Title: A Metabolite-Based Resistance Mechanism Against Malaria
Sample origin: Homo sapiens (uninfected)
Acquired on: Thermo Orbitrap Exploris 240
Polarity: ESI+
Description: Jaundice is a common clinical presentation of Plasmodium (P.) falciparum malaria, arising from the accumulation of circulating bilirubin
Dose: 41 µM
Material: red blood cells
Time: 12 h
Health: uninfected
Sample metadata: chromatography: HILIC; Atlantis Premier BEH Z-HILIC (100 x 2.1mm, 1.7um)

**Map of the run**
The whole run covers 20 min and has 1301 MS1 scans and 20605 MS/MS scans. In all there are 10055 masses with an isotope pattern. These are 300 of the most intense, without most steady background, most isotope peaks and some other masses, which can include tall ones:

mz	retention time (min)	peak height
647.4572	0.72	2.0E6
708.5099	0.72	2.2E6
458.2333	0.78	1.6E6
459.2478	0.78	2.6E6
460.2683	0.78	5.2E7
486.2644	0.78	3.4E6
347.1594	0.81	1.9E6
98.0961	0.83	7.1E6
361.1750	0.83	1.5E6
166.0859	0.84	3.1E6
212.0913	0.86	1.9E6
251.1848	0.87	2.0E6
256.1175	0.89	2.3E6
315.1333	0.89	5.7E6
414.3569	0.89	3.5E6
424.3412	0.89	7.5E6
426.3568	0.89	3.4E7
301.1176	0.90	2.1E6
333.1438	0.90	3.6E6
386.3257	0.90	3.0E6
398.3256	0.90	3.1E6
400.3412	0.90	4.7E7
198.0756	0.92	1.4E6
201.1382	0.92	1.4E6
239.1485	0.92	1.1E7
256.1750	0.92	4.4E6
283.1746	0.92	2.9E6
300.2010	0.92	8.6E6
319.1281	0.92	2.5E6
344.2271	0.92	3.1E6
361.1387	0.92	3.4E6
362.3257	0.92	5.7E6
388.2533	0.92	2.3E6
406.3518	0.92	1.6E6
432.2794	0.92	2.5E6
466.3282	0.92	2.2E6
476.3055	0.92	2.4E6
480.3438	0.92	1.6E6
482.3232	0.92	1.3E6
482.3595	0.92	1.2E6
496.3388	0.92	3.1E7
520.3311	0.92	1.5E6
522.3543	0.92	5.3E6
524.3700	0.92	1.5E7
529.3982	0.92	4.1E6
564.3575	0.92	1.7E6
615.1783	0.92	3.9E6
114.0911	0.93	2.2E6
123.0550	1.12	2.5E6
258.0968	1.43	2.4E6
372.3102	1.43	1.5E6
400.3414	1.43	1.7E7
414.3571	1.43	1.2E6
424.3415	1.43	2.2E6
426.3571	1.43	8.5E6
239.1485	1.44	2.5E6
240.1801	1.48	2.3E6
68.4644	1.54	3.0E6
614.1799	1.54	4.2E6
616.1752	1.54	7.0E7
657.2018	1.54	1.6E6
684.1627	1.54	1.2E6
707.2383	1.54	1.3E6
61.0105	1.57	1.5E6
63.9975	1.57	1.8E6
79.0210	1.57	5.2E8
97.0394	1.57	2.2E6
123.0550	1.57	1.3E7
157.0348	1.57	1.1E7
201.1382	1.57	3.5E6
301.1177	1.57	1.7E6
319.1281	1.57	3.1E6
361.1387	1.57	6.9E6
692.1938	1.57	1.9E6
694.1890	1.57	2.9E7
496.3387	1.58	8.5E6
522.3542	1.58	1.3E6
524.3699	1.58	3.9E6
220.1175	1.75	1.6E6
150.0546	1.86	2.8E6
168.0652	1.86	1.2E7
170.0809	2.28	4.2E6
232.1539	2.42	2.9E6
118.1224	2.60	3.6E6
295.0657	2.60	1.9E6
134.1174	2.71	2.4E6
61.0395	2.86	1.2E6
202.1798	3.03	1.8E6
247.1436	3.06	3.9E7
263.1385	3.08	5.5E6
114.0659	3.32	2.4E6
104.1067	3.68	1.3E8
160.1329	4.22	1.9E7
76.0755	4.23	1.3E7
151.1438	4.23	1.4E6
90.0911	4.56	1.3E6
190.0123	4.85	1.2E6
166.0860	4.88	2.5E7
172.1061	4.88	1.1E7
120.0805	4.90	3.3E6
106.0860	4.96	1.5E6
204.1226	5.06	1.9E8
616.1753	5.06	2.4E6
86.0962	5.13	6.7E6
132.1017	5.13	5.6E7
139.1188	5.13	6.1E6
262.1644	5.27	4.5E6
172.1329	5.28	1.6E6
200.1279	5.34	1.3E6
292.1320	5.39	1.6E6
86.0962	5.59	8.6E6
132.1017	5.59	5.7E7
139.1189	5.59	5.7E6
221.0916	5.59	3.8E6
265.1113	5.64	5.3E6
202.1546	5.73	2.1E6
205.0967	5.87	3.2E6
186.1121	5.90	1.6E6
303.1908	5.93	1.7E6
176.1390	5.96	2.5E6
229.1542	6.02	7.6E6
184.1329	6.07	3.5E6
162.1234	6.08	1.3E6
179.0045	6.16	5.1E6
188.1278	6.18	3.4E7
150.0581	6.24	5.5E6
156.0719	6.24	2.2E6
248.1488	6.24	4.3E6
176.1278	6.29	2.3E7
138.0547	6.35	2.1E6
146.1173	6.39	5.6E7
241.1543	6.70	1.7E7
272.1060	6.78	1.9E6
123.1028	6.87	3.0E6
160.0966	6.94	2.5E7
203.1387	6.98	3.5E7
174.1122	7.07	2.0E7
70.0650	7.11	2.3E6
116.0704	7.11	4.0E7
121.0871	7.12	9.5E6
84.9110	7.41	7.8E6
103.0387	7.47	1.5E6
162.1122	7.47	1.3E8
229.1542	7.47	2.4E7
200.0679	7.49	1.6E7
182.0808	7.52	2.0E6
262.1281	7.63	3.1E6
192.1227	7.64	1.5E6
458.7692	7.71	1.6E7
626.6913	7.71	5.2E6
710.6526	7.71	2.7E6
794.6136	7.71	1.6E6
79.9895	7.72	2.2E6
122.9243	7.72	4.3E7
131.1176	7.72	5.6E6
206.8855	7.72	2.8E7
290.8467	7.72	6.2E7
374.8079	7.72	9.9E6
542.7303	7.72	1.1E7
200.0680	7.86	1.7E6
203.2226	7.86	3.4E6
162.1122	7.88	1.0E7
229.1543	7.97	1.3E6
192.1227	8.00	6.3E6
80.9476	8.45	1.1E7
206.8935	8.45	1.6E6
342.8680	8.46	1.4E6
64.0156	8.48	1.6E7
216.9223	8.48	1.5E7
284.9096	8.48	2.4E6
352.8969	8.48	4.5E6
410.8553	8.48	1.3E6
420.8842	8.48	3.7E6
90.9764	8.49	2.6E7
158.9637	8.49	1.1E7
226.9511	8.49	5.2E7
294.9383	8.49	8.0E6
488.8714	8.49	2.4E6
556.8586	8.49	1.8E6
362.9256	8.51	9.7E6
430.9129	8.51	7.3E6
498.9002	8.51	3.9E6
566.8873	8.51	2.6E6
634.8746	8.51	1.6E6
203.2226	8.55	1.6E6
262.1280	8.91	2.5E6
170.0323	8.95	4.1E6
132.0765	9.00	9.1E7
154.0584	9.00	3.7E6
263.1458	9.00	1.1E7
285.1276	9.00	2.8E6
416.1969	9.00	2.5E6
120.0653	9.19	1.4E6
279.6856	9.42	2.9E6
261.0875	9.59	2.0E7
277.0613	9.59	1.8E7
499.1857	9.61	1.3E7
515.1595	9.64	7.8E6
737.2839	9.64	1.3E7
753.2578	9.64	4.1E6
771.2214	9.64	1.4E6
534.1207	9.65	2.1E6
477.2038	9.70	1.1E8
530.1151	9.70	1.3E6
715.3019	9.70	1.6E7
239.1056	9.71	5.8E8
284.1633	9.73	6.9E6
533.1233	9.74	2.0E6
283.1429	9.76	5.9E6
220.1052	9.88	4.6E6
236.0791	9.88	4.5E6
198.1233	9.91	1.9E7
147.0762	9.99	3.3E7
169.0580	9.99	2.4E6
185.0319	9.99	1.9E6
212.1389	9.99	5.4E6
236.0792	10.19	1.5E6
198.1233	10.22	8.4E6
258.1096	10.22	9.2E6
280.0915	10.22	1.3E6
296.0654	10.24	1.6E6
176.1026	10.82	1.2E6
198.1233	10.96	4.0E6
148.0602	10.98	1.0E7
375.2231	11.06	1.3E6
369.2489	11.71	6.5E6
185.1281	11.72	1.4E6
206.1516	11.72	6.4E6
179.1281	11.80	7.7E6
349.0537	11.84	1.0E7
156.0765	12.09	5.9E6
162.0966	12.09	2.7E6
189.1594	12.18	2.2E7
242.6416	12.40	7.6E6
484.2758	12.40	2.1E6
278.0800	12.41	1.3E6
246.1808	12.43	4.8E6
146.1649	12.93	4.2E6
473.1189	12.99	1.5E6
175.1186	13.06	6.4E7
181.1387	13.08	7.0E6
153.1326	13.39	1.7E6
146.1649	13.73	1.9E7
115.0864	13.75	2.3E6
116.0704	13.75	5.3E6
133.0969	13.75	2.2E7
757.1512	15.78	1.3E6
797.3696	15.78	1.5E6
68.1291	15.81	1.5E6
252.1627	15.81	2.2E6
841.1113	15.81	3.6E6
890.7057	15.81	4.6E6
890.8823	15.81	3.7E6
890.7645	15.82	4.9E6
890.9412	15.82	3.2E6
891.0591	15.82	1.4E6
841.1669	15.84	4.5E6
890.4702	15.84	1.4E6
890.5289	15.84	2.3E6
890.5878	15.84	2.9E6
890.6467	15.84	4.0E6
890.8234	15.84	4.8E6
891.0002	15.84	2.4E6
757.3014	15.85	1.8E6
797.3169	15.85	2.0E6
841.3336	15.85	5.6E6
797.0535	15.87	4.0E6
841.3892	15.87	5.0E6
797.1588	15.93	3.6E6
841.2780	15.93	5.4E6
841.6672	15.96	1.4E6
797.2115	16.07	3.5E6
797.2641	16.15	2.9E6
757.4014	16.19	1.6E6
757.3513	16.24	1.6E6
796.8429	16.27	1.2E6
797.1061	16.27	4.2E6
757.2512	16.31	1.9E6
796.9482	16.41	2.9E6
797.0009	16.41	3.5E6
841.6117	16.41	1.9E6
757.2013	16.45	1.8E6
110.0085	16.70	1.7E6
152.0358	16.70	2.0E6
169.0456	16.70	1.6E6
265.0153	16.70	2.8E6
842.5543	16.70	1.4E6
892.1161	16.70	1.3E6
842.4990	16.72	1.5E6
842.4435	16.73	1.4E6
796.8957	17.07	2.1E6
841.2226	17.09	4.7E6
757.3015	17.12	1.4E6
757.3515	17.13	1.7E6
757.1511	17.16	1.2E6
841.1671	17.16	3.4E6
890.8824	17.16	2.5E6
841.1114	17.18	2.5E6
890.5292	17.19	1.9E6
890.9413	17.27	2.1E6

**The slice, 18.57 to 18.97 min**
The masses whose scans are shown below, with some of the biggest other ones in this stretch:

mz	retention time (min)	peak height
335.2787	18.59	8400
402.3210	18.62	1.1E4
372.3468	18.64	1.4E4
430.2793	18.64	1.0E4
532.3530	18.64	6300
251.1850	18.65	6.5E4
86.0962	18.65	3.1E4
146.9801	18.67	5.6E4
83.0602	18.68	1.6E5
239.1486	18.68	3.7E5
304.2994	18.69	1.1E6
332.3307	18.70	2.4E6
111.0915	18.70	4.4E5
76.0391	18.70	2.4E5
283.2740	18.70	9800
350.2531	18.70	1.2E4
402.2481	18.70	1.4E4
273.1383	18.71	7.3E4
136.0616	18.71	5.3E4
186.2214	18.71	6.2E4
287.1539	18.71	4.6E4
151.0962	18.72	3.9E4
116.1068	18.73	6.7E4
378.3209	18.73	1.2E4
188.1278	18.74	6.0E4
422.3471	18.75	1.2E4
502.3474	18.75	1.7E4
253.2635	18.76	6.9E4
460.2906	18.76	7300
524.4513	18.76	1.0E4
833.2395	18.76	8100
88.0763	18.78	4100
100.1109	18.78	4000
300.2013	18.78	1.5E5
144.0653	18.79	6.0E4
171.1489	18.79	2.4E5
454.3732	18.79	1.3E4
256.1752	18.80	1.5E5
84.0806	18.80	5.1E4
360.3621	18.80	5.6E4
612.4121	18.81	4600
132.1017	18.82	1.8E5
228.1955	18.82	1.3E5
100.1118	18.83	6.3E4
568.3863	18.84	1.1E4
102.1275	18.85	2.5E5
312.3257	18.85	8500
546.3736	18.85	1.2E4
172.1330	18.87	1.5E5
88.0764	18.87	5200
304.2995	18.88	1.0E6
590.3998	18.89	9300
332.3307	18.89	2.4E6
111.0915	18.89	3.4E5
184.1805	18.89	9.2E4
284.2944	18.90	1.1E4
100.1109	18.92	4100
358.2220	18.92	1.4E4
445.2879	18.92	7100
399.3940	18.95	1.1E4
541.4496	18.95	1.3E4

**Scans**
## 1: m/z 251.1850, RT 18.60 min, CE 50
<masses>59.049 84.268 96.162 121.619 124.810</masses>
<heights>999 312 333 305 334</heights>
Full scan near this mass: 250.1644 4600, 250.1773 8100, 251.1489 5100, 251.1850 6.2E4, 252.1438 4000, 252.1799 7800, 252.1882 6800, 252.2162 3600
Composition C12H27O5+; not identified further. This scan alone may not settle the call. Much of the strong signal is not assigned to this ion.

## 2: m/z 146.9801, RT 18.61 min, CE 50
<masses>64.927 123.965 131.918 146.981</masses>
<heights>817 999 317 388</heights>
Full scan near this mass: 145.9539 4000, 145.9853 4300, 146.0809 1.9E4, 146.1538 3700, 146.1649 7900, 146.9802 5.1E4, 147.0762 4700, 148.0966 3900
Reads as inorganic or metal-containing ion. This scan alone may not settle the call. (p = 0.78)

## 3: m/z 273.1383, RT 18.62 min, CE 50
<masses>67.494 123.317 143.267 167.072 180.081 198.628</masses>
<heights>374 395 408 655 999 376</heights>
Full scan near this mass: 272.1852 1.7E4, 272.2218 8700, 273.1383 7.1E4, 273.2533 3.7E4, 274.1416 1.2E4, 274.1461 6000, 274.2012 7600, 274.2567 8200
C19H17N2+; most likely C19H16N2 as [M+H]+. No structure assigned. (p = 0.88).
Assigned peaks: 167.072: C12H9N+•; 180.081: C13H10N+ loss of C6H7N

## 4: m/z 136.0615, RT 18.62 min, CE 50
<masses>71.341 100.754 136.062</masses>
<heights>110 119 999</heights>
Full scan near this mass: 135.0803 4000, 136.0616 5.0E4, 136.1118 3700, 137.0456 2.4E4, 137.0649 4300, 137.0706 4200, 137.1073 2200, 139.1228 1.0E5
Composition C5H6N5+; not identified further. This scan alone may not settle the call.

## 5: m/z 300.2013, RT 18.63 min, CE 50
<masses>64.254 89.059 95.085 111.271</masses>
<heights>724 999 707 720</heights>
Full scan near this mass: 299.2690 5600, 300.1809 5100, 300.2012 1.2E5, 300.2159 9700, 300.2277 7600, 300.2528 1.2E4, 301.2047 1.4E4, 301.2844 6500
Ion formula probably C12H30NO7+. Another ion of the same compound would help confirm this. (p = 0.88).
Assigned peaks: 89.059: C4H9O2+; 95.085: C7H11+

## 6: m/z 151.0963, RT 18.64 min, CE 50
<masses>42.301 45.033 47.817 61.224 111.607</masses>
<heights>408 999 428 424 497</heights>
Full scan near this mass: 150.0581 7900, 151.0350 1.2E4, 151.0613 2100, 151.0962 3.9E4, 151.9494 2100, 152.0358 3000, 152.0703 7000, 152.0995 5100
Composition C6H15O4+; not identified further. This scan alone may not settle the call. Much of the strong signal is not assigned to this ion.

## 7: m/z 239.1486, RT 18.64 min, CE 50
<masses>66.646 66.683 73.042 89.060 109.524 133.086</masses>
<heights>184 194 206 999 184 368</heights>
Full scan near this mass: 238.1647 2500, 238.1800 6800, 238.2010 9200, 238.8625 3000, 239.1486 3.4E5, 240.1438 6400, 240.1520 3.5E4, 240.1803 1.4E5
C10H23O6+; most likely C10H22O6 as [M+H]+. No structure assigned. (p = 0.71).
Structure candidates for C10H22O6 [M+H]+, most likely first: pentaethylene glycol, OCCOCCOCCOCCOCCO, p=0.46; other, p=0.54
Assigned peaks: 89.060: C4H9O2+ loss of C6H14O4; 133.086: C6H13O3+ loss of C4H10O3

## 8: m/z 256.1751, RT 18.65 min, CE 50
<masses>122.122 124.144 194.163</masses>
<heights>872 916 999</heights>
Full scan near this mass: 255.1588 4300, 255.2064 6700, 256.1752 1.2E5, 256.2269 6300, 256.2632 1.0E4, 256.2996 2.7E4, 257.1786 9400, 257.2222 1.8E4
Composition C10H26NO6+; not identified further. Another ion of the same compound would help confirm this. Much of the strong signal is not assigned to this ion.

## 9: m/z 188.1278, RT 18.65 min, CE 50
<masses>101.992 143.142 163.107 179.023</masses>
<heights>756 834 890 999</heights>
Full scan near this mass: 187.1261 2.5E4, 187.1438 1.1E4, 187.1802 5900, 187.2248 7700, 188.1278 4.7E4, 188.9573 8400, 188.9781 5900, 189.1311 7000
Ion formula probably C9H18NO3+. This scan alone may not settle the call. Much of the strong signal is not assigned to this ion.

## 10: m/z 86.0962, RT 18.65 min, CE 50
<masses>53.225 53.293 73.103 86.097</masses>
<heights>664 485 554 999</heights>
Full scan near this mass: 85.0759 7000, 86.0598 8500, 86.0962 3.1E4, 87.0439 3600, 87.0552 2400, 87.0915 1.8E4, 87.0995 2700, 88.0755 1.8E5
Ion formula probably C5H12N+. This scan alone may not settle the call. Much of the strong signal is not assigned to this ion.

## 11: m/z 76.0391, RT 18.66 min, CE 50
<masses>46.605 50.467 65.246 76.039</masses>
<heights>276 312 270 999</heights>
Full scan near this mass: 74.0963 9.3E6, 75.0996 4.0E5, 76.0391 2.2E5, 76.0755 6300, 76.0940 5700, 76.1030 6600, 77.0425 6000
Ion formula probably C2H6NO2+. This scan alone may not settle the call.

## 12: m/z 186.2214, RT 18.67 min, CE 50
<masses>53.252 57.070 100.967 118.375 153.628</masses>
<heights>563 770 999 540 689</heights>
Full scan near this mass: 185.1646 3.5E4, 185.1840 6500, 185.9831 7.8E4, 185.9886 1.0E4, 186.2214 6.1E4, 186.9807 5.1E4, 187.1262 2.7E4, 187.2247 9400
Composition C12H28N+; not identified further. Much of the strong signal is not assigned to this ion. The spectrum may be mixed.

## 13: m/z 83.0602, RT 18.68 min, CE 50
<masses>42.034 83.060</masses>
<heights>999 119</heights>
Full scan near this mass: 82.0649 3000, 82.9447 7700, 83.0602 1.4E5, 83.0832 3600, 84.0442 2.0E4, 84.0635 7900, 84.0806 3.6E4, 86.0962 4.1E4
Composition C4H7N2+; not identified further. This scan alone may not settle the call. (p = 0.98).
Assigned peaks: 42.034: C2H4N+ loss of C2H3N; 83.060: precursor

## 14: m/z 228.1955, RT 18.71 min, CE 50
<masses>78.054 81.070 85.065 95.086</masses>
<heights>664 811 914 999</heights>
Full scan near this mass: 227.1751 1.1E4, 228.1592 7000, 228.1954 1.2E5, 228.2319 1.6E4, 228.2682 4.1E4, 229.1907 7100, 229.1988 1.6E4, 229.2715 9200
Composition C13H26NO2+; not identified further. (p = 0.99).
Assigned peaks: 81.070: C6H9+ loss of C7H17NO2; 85.065: C5H9O+ loss of C8H17NO; 95.086: C7H11+ loss of C6H15NO2

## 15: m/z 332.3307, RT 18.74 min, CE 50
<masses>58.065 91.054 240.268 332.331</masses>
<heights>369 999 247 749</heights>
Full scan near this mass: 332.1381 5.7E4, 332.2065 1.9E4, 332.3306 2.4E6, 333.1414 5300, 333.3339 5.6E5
Benzyl-dimethyl-tetradecylammonium, CCCCCCCCCCCCCC[N+](C)(C)Cc1ccccc1 or a close isomer (C23H42N, [M]+). (p = 0.97). Class: Benzene and substituted derivatives.
Assigned peaks: 58.065: C3H8N+; 91.054: C7H7+; 240.268: C16H34N+ loss of C7H8; 332.331: precursor

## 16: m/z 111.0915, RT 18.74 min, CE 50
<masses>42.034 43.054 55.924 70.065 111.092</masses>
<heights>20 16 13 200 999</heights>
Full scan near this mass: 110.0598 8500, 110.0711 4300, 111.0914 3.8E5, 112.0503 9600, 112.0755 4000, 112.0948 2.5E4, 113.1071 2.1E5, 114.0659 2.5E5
Composition C6H11N2+; not identified further. (p = 0.99).
Assigned peaks: 42.034: C2H4N+ loss of C4H7N; 43.054: C3H7+ loss of C3H4N2; 70.065: C4H8N+ loss of C2H3N; 111.092: precursor

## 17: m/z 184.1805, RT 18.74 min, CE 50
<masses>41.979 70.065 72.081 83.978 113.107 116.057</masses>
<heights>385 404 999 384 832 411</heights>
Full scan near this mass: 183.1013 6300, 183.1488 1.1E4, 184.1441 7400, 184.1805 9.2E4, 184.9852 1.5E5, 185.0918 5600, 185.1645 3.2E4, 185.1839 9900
Composition C10H22N3+; not identified further. (p = 1.00).
Assigned peaks: 70.065: C4H8N+ loss of C6H14N2; 72.081: C4H10N+ loss of C6H12N2; 113.107: C6H13N2+ loss of C4H9N

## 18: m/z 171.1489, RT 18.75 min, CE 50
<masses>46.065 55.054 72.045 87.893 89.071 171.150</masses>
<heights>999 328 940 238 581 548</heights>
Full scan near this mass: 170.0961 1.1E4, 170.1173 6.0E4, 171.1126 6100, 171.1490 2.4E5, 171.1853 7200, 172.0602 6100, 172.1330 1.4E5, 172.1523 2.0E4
C9H19N2O+; most likely C9H18N2O as [M+H]+. No structure assigned. (p = 0.99). Class: Organic carbonic acids and derivatives.
Structure candidates for C9H18N2O [M+H]+, most likely first: 3-Cyclohexyl-1,1-dimethylurea, CN(C)C(=O)NC1CCCCC1, p=0.31; other, p=0.69
Assigned peaks: 46.065: C2H8N+ loss of C7H11NO; 55.054: C4H7+ loss of C5H12N2O; 72.045: C3H6NO+ loss of C6H13N; 89.071: C3H9N2O+ loss of C6H10; 171.150: precursor

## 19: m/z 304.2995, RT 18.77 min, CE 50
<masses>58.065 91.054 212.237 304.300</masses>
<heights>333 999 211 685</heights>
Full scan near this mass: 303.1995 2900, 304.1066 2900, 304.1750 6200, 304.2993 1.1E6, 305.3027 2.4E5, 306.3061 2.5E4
Benzododecinium, CCCCCCCCCCCC[N+](C)(C)Cc1ccccc1 or a close isomer (C21H38N, [M]+). (p = 0.97). Class: Benzene and substituted derivatives.
Assigned peaks: 58.065: C3H8N+; 91.054: C7H7+; 212.237: C14H30N+ loss of C7H8; 304.300: precursor

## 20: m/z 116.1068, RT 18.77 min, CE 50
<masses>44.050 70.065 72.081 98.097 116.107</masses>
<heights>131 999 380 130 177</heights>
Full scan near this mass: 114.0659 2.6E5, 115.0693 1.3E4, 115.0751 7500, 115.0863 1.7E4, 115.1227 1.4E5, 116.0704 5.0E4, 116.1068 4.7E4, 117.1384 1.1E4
Composition C6H14NO+; not identified further. (p = 1.00).
Assigned peaks: 44.050: C2H6N+ loss of C4H8O; 70.065: C4H8N+ loss of C2H6O; 72.081: C4H10N+ loss of C2H4O; 98.097: C6H12N+ loss of H2O; 116.107: precursor

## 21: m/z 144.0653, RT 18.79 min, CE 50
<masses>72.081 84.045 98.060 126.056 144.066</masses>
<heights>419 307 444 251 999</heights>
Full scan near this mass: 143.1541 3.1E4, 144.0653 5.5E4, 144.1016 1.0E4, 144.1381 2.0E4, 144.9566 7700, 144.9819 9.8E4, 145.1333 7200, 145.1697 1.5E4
C6H10NO3+; most likely C6H9NO3 as [M+H]+. No structure assigned. (p = 0.92).
Structure candidates for C6H9NO3 [M+H]+, most likely first: 5,6-dimethylmorpholine-2,3-dione, CC1NC(=O)C(=O)OC1C, p=0.11; 4-amino-2-ethyl-3-hydroxy-2H-furan-5-one, CCC1OC(=O)C(N)=C1O, p=0.04; 5-ethyl-5-methyl-1,3-oxazolidine-2,4-dione, CCC1(C)OC(=O)NC1=O, p=0.03; other, p=0.82
Assigned peaks: 72.081: C4H10N+ loss of C2O3; 84.045: C4H6NO+ loss of C2H4O2; 98.060: C5H8NO+ loss of CH2O2; 144.066: precursor

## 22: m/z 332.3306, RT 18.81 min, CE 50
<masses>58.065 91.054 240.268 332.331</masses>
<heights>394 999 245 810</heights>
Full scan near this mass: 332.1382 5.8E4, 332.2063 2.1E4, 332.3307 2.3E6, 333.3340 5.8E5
Benzyl-dimethyl-tetradecylammonium, CCCCCCCCCCCCCC[N+](C)(C)Cc1ccccc1 or a close isomer (C23H42N, [M]+). (p = 0.97). Class: Benzene and substituted derivatives.
Assigned peaks: 58.065: C3H8N+; 91.054: C7H7+; 240.268: C16H34N+ loss of C7H8; 332.331: precursor

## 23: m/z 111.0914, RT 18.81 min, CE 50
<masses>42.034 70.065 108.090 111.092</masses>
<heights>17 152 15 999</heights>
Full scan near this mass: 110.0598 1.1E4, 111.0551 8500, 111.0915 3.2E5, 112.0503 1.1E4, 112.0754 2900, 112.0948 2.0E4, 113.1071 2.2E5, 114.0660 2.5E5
Composition C6H11N2+; not identified further. (p = 0.99).
Assigned peaks: 42.034: C2H4N+ loss of C4H7N; 70.065: C4H8N+ loss of C2H3N; 111.092: precursor

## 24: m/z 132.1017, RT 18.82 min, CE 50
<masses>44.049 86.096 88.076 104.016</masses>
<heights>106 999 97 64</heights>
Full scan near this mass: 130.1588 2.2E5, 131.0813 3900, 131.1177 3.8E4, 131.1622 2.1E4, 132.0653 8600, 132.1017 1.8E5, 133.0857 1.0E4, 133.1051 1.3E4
C6H14NO2+; most likely C6H13NO2 as [M+H]+. No structure assigned. (p = 0.93). Class: Carboxylic acids and derivatives.
Structure candidates for C6H13NO2 [M+H]+, most likely first: Leucine, CC(C)CC(N)C(=O)O, p=0.14; other, p=0.86
Assigned peaks: 44.049: C2H6N+ loss of C4H8O2; 86.096: C5H12N+ loss of CH2O2; 88.076: C4H10NO+ loss of C2H4O

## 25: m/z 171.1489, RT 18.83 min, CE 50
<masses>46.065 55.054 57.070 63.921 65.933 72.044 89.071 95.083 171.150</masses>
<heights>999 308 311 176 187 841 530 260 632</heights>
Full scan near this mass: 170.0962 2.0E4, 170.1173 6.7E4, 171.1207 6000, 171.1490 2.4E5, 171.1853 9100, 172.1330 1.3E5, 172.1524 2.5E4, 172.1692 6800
C9H19N2O+; most likely C9H18N2O as [M+H]+. No structure assigned. (p = 0.96). Class: Organic carbonic acids and derivatives.
Structure candidates for C9H18N2O [M+H]+, most likely first: 3-Cyclohexyl-1,1-dimethylurea, CN(C)C(=O)NC1CCCCC1, p=0.30; other, p=0.70
Assigned peaks: 46.065: C2H8N+ loss of C7H11NO; 55.054: C4H7+ loss of C5H12N2O; 57.070: C4H9+ loss of C5H10N2O; 72.044: C3H6NO+ loss of C6H13N; 89.071: C3H9N2O+ loss of C6H10; 171.150: precursor

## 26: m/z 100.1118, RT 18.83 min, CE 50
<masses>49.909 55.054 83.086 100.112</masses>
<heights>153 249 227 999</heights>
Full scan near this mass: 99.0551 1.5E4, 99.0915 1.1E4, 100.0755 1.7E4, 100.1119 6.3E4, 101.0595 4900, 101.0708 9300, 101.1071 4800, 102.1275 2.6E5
Composition C6H14N+; not identified further. (p = 1.00).
Assigned peaks: 55.054: C4H7+ loss of C2H7N; 83.086: C6H11+ loss of NH3; 100.112: precursor

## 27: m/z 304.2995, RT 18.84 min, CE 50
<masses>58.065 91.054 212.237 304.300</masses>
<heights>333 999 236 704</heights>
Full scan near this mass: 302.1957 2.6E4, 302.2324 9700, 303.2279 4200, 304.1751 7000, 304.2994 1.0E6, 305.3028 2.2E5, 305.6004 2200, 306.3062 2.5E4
Benzododecinium, CCCCCCCCCCCC[N+](C)(C)Cc1ccccc1 or a close isomer (C21H38N, [M]+). (p = 0.97). Class: Benzene and substituted derivatives.
Assigned peaks: 58.065: C3H8N+; 91.054: C7H7+; 212.237: C14H30N+ loss of C7H8; 304.300: precursor

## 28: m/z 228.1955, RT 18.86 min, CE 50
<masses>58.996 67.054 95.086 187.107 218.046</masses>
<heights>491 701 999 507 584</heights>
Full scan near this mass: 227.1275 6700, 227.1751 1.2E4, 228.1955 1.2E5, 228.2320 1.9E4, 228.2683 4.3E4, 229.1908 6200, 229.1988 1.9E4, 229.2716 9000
Composition C13H26NO2+; not identified further. (p = 0.93).
Assigned peaks: 67.054: C5H7+ loss of C8H19NO2; 95.086: C7H11+ loss of C6H15NO2

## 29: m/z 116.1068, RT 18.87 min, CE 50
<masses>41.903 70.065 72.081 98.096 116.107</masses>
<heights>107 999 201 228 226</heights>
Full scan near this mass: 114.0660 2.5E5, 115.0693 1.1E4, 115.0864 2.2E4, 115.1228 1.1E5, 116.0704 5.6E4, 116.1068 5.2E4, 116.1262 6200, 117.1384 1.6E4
Composition C6H14NO+; not identified further. (p = 1.00).
Assigned peaks: 70.065: C4H8N+ loss of C2H6O; 72.081: C4H10N+ loss of C2H4O; 98.096: C6H12N+ loss of H2O; 116.107: precursor

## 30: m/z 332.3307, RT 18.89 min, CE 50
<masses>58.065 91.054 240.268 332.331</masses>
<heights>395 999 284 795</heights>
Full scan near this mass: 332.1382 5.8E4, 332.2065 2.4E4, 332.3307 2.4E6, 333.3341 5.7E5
Benzyl-dimethyl-tetradecylammonium, CCCCCCCCCCCCCC[N+](C)(C)Cc1ccccc1 or a close isomer (C23H42N, [M]+). (p = 0.97). Class: Benzene and substituted derivatives.
Assigned peaks: 58.065: C3H8N+; 91.054: C7H7+; 240.268: C16H34N+ loss of C7H8; 332.331: precursor

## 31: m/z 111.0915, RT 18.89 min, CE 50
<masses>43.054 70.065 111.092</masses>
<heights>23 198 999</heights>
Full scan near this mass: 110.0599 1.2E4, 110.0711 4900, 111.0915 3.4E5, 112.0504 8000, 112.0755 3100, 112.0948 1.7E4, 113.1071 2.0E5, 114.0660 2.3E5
Composition C6H11N2+; not identified further. This scan alone may not settle the call. (p = 0.97).
Assigned peaks: 43.054: C3H7+ loss of C3H4N2; 70.065: C4H8N+ loss of C2H3N; 111.092: precursor

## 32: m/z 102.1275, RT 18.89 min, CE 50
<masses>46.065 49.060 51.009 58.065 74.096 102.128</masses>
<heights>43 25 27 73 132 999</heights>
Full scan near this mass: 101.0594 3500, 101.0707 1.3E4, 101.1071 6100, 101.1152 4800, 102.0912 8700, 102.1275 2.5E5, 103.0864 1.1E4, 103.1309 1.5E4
Likely Triethylamine, CCN(CC)CC (C6H15N, [M+H]+). (p = 0.70). Class: Organonitrogen compounds.
Structure candidates for C6H15N [M+H]+, most likely first: Triethylamine, CCN(CC)CC, p=0.70; other, p=0.30
Assigned peaks: 46.065: C2H8N+ loss of C4H8; 58.065: C3H8N+ loss of C3H8; 74.096: C4H12N+ loss of C2H4; 102.128: precursor

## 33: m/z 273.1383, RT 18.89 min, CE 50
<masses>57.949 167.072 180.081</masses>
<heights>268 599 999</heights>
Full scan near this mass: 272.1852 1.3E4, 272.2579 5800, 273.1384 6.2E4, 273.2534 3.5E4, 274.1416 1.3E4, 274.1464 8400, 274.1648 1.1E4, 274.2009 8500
Composition C19H17N2+; not identified further. This scan alone may not settle the call. (p = 0.94).
Structure candidates for C19H16N2 [M+H]+, most likely first: N,N'-diphenylbenzenecarboximidamide, c1ccc(N=C(Nc2ccccc2)c2ccccc2)cc1, p=0.22; N-(benzhydrylideneamino)aniline, c1ccc(NN=C(c2ccccc2)c2ccccc2)cc1, p=0.04; 1,3-diphenyl-2H-benzimidazole, c1ccc(N2CN(c3ccccc3)c3ccccc32)cc1, p=0.04; other, p=0.70
Assigned peaks: 167.072: C12H9N+•; 180.081: C13H10N+ loss of C6H7N

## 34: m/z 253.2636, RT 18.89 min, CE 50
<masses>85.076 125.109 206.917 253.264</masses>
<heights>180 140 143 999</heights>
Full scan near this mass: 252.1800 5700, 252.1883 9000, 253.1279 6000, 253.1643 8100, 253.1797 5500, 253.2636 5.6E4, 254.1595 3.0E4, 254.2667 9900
Ion formula probably C16H33N2+. This scan alone may not settle the call.

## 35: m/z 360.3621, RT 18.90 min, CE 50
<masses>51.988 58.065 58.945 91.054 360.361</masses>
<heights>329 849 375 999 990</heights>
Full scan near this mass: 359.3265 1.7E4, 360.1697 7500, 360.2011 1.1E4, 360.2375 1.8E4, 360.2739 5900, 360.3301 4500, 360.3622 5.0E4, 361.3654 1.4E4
[M]+ of C25H46N; a weak lead is Cetalkonium, CCCCCCCCCCCCCCCC[N+](C)(C)Cc1ccccc1 or something close to it. (p = 0.60) Class: Benzene and substituted derivatives. The spectrum may be mixed.
Assigned peaks: 58.065: C3H8N+; 91.054: C7H7+; 360.361: precursor

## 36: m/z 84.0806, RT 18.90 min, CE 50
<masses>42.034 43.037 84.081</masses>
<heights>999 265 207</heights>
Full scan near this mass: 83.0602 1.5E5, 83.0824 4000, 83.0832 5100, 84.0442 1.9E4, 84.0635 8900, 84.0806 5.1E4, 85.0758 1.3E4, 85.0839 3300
Composition C5H10N+; not identified further. May be an in-source fragment. (p = 0.98).
Assigned peaks: 42.034: C2H4N+ loss of C3H6; 84.081: precursor

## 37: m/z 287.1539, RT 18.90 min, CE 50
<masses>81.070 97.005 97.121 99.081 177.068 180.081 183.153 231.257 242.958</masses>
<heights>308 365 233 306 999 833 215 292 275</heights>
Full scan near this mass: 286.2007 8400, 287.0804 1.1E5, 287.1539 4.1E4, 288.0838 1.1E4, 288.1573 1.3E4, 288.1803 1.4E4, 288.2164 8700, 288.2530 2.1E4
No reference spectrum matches. Formula: undetermined. By mass alone: 99.081 C6H11O+, 81.070 C6H9+. The spectrum may be mixed.

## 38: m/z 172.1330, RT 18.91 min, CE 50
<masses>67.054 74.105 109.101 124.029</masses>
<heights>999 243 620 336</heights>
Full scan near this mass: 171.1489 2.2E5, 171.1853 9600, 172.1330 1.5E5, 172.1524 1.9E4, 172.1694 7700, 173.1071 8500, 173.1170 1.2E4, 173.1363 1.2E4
Composition C9H18NO2+; not identified further. (p = 0.99).
Assigned peaks: 67.054: C5H7+ loss of C4H11NO2; 109.101: C8H13+ loss of CH5NO2

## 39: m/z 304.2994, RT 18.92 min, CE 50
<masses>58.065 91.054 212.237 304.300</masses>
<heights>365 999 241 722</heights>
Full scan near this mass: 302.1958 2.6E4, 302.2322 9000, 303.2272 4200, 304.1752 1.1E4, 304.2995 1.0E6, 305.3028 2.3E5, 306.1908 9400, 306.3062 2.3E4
Composition C21H38N+; not identified further. (p = 1.00). Class: Benzene and substituted derivatives.
Assigned peaks: 58.065: C3H8N+; 91.054: C7H7+; 212.237: C14H30N+ loss of C7H8; 304.300: precursor

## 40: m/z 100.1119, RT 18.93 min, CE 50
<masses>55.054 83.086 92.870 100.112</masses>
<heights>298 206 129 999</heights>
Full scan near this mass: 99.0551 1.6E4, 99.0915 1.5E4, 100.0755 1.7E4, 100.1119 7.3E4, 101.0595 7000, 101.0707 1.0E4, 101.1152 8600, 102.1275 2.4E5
Composition C6H14N+; not identified further. (p = 1.00).
Assigned peaks: 55.054: C4H7+ loss of C2H7N; 83.086: C6H11+ loss of NH3; 100.112: precursor

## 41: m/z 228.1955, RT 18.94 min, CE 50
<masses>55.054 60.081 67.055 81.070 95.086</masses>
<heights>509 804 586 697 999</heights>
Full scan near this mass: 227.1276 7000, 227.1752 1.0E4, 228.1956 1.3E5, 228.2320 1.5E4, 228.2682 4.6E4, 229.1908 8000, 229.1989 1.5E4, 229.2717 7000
C13H26NO2+; most likely C13H25NO2 as [M+H]+. No structure assigned. (p = 0.71).
Assigned peaks: 55.054: C4H7+ loss of C9H19NO2; 60.081: C3H10N+ loss of C10H16O2; 67.055: C5H7+ loss of C8H19NO2; 81.070: C6H9+ loss of C7H17NO2; 95.086: C7H11+ loss of C6H15NO2

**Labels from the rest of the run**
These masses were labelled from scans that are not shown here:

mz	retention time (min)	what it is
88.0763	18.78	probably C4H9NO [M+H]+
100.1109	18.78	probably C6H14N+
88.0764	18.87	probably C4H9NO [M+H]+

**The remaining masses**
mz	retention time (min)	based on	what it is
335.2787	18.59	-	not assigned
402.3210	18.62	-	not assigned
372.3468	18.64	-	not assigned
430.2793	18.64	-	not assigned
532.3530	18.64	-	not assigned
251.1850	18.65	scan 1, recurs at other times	probably C12H27O5+ (the spectrum may be mixed) (perhaps background, or a peak's tail)
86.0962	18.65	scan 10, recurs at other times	tentatively C5H12N+ (the spectrum may be mixed) (perhaps background, or a peak's tail)
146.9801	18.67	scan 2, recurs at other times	probably an inorganic or metal-containing ion (perhaps background, or a peak's tail)
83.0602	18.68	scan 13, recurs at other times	probably C4H7N2+ (perhaps background, or a peak's tail)
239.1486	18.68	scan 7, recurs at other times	probably C10H22O6 [M+H]+ (perhaps background, or a peak's tail)
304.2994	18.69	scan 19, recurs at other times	Benzododecinium or an isomer, C21H38N [M]+, usually a lab contaminant (perhaps background, or a peak's tail)
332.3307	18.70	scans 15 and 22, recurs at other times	Benzyl-dimethyl-tetradecylammonium or an isomer, C23H42N [M]+, usually a lab contaminant (perhaps background, or a peak's tail)
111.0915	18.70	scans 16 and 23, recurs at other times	C6H11N2+ (perhaps background, or a peak's tail)
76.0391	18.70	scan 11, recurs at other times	tentatively C2H6NO2+ (perhaps background, or a peak's tail)
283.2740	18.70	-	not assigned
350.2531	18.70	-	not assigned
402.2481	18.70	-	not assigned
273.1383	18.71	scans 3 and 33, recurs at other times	probably C19H16N2 [M+H]+ (perhaps background, or a peak's tail)
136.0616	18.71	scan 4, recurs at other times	probably C5H6N5+ (perhaps background, or a peak's tail)
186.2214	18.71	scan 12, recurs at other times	probably C12H28N+ (the spectrum may be mixed) (perhaps background, or a peak's tail)
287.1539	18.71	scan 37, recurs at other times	not assigned (perhaps background, or a peak's tail)
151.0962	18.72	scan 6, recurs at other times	probably C6H15O4+ (the spectrum may be mixed) (perhaps background, or a peak's tail)
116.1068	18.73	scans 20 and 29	C6H14NO+
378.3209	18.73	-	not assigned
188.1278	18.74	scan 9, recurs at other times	tentatively C9H18NO3+ (the spectrum may be mixed) (perhaps background, or a peak's tail)
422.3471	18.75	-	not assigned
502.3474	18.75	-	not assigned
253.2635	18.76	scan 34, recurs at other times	tentatively C16H33N2+ (perhaps background, or a peak's tail)
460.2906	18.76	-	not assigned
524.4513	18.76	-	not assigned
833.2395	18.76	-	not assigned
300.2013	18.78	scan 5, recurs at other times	tentatively C12H30NO7+ (perhaps background, or a peak's tail)
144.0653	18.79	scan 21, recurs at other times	probably C6H9NO3 [M+H]+ (perhaps background, or a peak's tail)
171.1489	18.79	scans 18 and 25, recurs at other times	probably C9H18N2O [M+H]+ (perhaps background, or a peak's tail)
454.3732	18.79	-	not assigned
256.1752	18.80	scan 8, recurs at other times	probably C10H26NO6+ (the spectrum may be mixed) (perhaps background, or a peak's tail)
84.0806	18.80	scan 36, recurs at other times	C5H10N+ (perhaps background, or a peak's tail)
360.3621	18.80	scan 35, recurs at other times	tentatively Cetalkonium or an isomer, C25H46N [M]+ (the spectrum may be mixed), usually a lab contaminant (perhaps background, or a peak's tail)
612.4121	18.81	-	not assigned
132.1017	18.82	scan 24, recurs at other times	probably C6H13NO2 [M+H]+ (perhaps background, or a peak's tail)
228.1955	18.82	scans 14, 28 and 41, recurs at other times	probably C13H25NO2 [M+H]+ (perhaps background, or a peak's tail)
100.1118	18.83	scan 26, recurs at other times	C6H14N+ (perhaps background, or a peak's tail)
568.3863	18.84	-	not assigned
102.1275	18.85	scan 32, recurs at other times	likely Triethylamine, C6H15N [M+H]+, usually a lab contaminant (perhaps background, or a peak's tail)
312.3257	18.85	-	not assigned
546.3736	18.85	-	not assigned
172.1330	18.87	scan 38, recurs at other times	C9H18NO2+ (perhaps background, or a peak's tail)
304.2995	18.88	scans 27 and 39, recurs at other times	Benzododecinium or an isomer, C21H38N [M]+, usually a lab contaminant (perhaps background, or a peak's tail)
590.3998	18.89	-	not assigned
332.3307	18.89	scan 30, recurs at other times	Benzyl-dimethyl-tetradecylammonium or an isomer, C23H42N [M]+, usually a lab contaminant (perhaps background, or a peak's tail)
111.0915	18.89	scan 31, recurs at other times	probably C6H11N2+ (perhaps background, or a peak's tail)
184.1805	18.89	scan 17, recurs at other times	C10H22N3+ (perhaps background, or a peak's tail)
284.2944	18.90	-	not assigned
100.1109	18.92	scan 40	C6H14N+
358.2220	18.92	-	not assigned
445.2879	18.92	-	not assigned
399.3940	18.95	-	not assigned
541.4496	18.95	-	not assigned